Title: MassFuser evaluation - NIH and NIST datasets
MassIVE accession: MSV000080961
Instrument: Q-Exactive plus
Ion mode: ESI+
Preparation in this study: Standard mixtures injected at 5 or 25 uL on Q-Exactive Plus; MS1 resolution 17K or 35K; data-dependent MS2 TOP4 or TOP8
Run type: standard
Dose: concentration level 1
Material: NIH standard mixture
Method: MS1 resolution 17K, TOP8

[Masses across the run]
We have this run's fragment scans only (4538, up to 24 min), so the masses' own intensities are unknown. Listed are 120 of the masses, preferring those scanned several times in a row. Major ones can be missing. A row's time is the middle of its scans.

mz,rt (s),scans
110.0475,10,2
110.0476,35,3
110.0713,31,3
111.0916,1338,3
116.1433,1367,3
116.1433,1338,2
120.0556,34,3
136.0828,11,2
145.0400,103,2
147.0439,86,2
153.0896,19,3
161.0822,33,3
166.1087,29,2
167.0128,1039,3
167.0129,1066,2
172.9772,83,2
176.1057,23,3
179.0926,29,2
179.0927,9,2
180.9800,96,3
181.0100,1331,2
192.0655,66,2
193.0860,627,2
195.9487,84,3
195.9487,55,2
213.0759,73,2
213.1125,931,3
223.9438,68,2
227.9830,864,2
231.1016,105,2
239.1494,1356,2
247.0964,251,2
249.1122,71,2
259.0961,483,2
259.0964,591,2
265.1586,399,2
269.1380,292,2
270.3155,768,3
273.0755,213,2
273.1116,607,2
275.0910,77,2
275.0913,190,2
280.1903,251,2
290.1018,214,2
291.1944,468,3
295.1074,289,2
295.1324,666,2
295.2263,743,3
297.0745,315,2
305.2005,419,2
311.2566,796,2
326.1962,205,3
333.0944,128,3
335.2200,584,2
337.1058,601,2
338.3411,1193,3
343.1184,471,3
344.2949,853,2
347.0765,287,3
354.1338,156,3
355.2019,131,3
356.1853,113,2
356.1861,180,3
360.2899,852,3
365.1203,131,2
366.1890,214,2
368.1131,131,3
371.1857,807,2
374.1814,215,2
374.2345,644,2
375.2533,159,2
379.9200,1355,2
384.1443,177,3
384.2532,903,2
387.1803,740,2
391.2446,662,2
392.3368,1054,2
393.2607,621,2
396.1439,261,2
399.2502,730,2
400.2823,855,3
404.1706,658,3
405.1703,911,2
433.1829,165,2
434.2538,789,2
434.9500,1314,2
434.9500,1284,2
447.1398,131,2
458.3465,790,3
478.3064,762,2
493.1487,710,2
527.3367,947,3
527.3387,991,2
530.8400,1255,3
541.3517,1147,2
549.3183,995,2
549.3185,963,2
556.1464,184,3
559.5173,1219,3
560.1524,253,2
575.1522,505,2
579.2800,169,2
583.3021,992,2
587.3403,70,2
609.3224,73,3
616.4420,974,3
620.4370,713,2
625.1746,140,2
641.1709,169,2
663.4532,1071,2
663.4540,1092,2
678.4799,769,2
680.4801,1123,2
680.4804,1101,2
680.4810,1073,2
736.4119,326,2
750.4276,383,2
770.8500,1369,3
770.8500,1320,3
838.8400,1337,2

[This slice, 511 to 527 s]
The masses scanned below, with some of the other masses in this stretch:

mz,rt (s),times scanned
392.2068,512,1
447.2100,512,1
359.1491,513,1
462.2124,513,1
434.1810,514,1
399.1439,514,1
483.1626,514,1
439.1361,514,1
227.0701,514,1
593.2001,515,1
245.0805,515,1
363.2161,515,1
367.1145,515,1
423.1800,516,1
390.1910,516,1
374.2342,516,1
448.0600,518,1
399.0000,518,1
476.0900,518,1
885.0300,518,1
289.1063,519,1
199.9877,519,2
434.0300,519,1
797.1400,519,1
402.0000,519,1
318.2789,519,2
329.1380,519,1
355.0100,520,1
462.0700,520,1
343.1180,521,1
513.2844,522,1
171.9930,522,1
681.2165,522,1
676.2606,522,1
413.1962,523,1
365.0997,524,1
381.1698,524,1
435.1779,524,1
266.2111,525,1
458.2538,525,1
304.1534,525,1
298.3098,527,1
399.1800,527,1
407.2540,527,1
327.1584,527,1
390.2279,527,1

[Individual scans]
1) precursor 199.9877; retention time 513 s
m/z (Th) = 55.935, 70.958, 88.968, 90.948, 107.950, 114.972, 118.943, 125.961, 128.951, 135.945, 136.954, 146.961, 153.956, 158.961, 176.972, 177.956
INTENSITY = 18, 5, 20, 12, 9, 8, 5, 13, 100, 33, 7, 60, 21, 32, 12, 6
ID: Likely inorganic or metal-containing ion.

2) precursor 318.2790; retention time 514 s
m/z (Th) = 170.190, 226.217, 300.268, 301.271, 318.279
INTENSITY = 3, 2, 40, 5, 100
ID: Formula C21H35NO, ion [M+H]+. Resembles Preussin (CCCCCCCCCC1CC(O)C(Cc2ccccc2)N1C) but not peak for peak; possibly an isomer. Belongs to Organonitrogen compounds.

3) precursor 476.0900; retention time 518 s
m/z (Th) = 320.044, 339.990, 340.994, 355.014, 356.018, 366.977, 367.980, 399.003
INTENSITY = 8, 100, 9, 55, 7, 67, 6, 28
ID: C20H24Cl2NO8+; most likely C20H20Cl2O8 as [M+NH4]+. No structure assigned.
Chance of each structure for C20H20Cl2O8 [M+NH4]+: CCCOC(=O)c1c(O)c(Cl)c(C)c(Cl)c1Oc1c(OC)cc(O)cc1C(=O)OC (in silico), p=0.18; something else, p=0.82

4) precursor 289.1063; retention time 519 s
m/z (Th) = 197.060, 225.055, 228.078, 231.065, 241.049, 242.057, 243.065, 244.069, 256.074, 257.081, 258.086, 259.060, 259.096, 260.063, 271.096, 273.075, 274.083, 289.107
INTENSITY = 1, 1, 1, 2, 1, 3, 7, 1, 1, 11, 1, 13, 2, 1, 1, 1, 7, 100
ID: Neutral losses: CH2O (formaldehyde) to 259.096, CH4O (methanol) to 257.081. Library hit: 5,10-dimethoxy-2,2-dimethylpyrano[3,2-g]chromen-8-one; C16H16O5; [M+H]+; o1c(=O)ccc2c(OC)c3c(c(OC)c12)OC(C)(C)C=C3. Belongs to Coumarins and derivatives.

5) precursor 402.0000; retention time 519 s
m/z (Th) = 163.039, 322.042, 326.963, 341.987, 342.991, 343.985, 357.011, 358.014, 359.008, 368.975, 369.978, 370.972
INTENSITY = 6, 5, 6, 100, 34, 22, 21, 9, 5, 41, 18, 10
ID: Likely inorganic or metal-containing ion.

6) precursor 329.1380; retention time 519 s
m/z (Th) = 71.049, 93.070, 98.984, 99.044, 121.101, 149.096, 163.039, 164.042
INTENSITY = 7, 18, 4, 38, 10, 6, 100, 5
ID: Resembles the [M+H]+ spectrum of 7-[(E)-3-methyl-4-(4-methyl-5-oxo-2H-furan-2-yl)but-2-enoxy]chromen-2-one (CC(=CCOc1ccc2ccc(=O)oc2c1)CC1C=C(C)C(=O)O1, m/z 327.1227); the precursor differs by +H2. 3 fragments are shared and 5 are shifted. That gives C19H20O5 ([M+H]+). Suggests two more hydrogens (a reduced form). The link is tentative.

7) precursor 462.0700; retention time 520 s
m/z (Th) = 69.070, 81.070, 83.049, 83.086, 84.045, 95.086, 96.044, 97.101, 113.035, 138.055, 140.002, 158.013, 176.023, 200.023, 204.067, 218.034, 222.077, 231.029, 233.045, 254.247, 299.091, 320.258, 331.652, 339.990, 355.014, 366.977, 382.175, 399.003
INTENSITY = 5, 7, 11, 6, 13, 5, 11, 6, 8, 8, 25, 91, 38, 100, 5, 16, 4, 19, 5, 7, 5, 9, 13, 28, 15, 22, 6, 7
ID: Fragments with one fitting formula: 138.055 C7H8NO2+, 113.035 C4H5N2O2+, 96.044 C5H6NO+, 84.045 C4H6NO+, 83.049 C5H7O+. No confident formula. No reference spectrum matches.

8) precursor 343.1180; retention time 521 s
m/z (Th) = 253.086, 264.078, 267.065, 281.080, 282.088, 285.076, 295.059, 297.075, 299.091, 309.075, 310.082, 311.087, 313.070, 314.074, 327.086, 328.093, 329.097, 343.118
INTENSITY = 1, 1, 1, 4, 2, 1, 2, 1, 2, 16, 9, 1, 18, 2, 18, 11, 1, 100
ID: C19H19O6+; most likely C19H18O6 as [M+H]+. No structure assigned. Class: Flavonoids.
Chance of each structure for C19H18O6 [M+H]+: zapotin, COc1cccc(OC)c1-c1cc(=O)c2c(OC)c(OC)ccc2o1, p=0.11; something else, p=0.89

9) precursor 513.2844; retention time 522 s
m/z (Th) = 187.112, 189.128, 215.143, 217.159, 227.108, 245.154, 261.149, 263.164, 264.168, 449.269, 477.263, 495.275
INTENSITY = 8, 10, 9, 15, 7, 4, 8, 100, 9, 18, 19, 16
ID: Peaks explained: 477.263 C30H37O5+, 263.164 C16H23O3+. The ion is C30H41O7+.

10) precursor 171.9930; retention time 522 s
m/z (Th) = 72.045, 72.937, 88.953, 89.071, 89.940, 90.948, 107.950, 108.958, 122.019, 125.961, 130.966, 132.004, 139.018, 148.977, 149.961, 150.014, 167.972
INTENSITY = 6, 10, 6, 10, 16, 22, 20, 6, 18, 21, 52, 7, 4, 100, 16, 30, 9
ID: Likely inorganic or metal-containing ion.

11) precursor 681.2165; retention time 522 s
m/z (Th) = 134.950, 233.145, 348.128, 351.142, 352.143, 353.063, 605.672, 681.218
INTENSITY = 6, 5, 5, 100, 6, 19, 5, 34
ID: C33H38NaO14+; most likely C33H38O14 as [M+Na]+. No structure assigned. Class: Benzene and substituted derivatives. Another ion of the same compound would help confirm this.

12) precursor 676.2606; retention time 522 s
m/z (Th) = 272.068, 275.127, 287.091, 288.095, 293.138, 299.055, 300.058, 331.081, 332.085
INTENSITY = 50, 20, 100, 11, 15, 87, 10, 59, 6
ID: Elutes with scan 11, and together they fit one molecule, C33H38O14, as [M+Na]+ there and [M+NH4]+ here. So this ion is probably C33H42NO14+.

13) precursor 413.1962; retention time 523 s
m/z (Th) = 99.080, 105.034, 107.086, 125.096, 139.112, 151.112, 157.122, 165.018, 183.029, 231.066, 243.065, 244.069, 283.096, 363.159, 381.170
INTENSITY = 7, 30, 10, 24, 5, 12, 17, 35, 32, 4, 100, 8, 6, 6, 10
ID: Ion formula probably C24H29O6+. Another ion of the same compound would help confirm this.

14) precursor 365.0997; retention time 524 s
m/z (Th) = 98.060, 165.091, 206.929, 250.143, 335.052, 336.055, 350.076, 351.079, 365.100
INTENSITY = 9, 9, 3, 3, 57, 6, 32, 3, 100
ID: Appears at about the same time as scan 8, and the two masses fit one molecule, C19H18O6, as [M+H]+ there and [M+Na]+ here. Tentatively 6-Demethoxytangeretin, COc1ccc(-c2cc(=O)c3c(OC)cc(OC)c(OC)c3o2)cc1 or a related isomer (C19H18O6, [M+Na]+). Class: Flavonoids.

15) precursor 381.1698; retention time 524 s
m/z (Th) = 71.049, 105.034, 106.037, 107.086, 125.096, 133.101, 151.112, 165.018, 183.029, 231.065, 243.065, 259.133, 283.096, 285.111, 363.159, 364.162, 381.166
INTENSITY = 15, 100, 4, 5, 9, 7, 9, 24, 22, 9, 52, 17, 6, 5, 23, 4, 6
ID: Fragments: 363.159 C23H23O4+, 259.133 C16H19O3+, 243.065 C14H11O4+, 183.029 C8H7O5+, 165.018 C8H5O4+, 105.034 C7H5O+. The ion is C23H25O5+. Class: Benzene and substituted derivatives.

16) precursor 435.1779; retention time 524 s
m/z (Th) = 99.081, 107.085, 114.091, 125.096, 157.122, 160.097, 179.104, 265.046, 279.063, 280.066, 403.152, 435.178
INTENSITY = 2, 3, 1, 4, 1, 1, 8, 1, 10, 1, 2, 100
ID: Neutral losses: CH4O to 403.152. Fragments with one fitting formula: 160.097 C7H14NO3+, 157.122 C9H17O2+, 125.096 C8H13O+, 107.085 C8H11+, 99.081 C6H11O+. No confident formula. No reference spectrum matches.

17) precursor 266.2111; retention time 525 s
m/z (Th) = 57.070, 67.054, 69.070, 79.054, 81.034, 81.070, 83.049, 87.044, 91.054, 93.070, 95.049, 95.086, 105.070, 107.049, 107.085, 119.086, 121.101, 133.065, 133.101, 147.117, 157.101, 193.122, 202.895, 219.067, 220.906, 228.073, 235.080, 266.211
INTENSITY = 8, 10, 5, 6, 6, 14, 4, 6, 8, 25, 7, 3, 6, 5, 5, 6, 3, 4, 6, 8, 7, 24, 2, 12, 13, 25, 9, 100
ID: The ion is C16H28NO2+.

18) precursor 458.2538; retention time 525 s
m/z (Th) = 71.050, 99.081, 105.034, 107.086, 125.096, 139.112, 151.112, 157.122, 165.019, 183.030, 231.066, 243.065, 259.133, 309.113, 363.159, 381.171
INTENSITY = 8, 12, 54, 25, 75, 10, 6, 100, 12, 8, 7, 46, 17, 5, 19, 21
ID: Tentative formulas, best first: C26H36NO6+, score 0.79. Assuming C26H36NO6+: fragments: 243.065 C14H11O4+, 157.122 C9H17O2+, 125.096 C8H13O+, 105.034 C7H5O+. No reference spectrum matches.

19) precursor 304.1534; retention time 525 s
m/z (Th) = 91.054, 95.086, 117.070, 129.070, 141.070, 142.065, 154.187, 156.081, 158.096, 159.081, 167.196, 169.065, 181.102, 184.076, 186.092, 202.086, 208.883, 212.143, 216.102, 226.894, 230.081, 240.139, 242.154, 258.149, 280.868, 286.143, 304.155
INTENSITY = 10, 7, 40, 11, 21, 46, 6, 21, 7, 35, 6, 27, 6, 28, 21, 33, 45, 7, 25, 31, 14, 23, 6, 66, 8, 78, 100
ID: Assigned ions: 286.143 C17H20NO3+, 258.149 C16H20NO2+, 142.065 C10H8N+. Level 4: C17H21NO4 | [M+H]+.

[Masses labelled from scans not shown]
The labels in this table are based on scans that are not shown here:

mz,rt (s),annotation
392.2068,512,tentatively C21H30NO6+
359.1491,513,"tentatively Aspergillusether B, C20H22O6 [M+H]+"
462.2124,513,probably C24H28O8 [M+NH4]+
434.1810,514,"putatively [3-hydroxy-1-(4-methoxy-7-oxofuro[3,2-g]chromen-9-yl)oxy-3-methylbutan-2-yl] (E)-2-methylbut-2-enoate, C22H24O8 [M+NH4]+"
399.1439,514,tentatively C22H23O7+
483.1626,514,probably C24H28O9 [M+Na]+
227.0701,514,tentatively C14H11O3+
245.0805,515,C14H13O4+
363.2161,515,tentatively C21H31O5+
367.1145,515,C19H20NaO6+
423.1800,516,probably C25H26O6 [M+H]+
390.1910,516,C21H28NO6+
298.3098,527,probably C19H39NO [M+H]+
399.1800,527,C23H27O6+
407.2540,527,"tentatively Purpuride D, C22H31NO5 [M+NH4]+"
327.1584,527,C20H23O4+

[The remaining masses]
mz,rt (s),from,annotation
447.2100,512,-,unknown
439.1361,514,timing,probably [M+Na]+ of the molecule that gives 434.1810 (C22H24O8)
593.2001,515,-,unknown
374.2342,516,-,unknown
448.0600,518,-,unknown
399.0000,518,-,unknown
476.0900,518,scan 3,probably C20H20Cl2O8 [M+NH4]+
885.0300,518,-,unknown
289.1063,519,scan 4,"putatively 5,10-dimethoxy-2,2-dimethylpyrano[3,2-g]chromen-8-one, C16H16O5 [M+H]+"
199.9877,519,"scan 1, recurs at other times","probably an inorganic or metal-containing ion (perhaps background, or a peak's tail)"
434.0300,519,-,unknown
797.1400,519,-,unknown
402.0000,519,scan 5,probably an inorganic or metal-containing ion
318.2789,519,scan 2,"tentatively Preussin or an isomer, C21H35NO [M+H]+"
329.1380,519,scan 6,probably C19H20O5 [M+H]+
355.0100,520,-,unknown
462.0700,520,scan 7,unknown
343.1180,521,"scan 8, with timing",probably [M+H]+ of the molecule that gives 365.0997 (tentatively 6-Demethoxytangeretin or an isomer)
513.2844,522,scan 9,C30H41O7+
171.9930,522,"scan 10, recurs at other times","probably an inorganic or metal-containing ion (perhaps background, or a peak's tail)"
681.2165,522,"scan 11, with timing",probably [M+Na]+ of the molecule that gives 676.2606 (C33H38O14)
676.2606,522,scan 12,probably C33H38O14 [M+NH4]+
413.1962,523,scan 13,tentatively C24H29O6+
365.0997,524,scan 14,"tentatively 6-Demethoxytangeretin or an isomer, C19H18O6 [M+Na]+"
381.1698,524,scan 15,C23H25O5+
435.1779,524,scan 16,unknown
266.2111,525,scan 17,C16H28NO2+
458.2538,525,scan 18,unknown
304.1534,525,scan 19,probably C17H21NO4 [M+H]+
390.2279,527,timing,probably [M+H]+ of the molecule that gives 407.2540 (tentatively Purpuride D)

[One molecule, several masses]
- At 514 s, 2 masses probably come from one molecule, putatively [3-hydroxy-1-(4-methoxy-7-oxofuro[3,2-g]chromen-9-yl)oxy-3-methylbutan-2-yl] (E)-2-methylbut-2-enoate (C22H24O8): 434.1810 [M+NH4]+ and 439.1361 [M+Na]+.
- At 522 s, 2 masses probably come from one molecule, C33H38O14: 676.2606 [M+NH4]+ and 681.2165 [M+Na]+.
- At 524 s, 2 masses probably come from one molecule, tentatively 6-Demethoxytangeretin or an isomer (C19H18O6): 365.0997 [M+Na]+ and 343.1180 [M+H]+.
- At 527 s, 2 masses probably come from one molecule, tentatively Purpuride D (C22H31NO5): 407.2540 [M+NH4]+ and 390.2279 [M+H]+.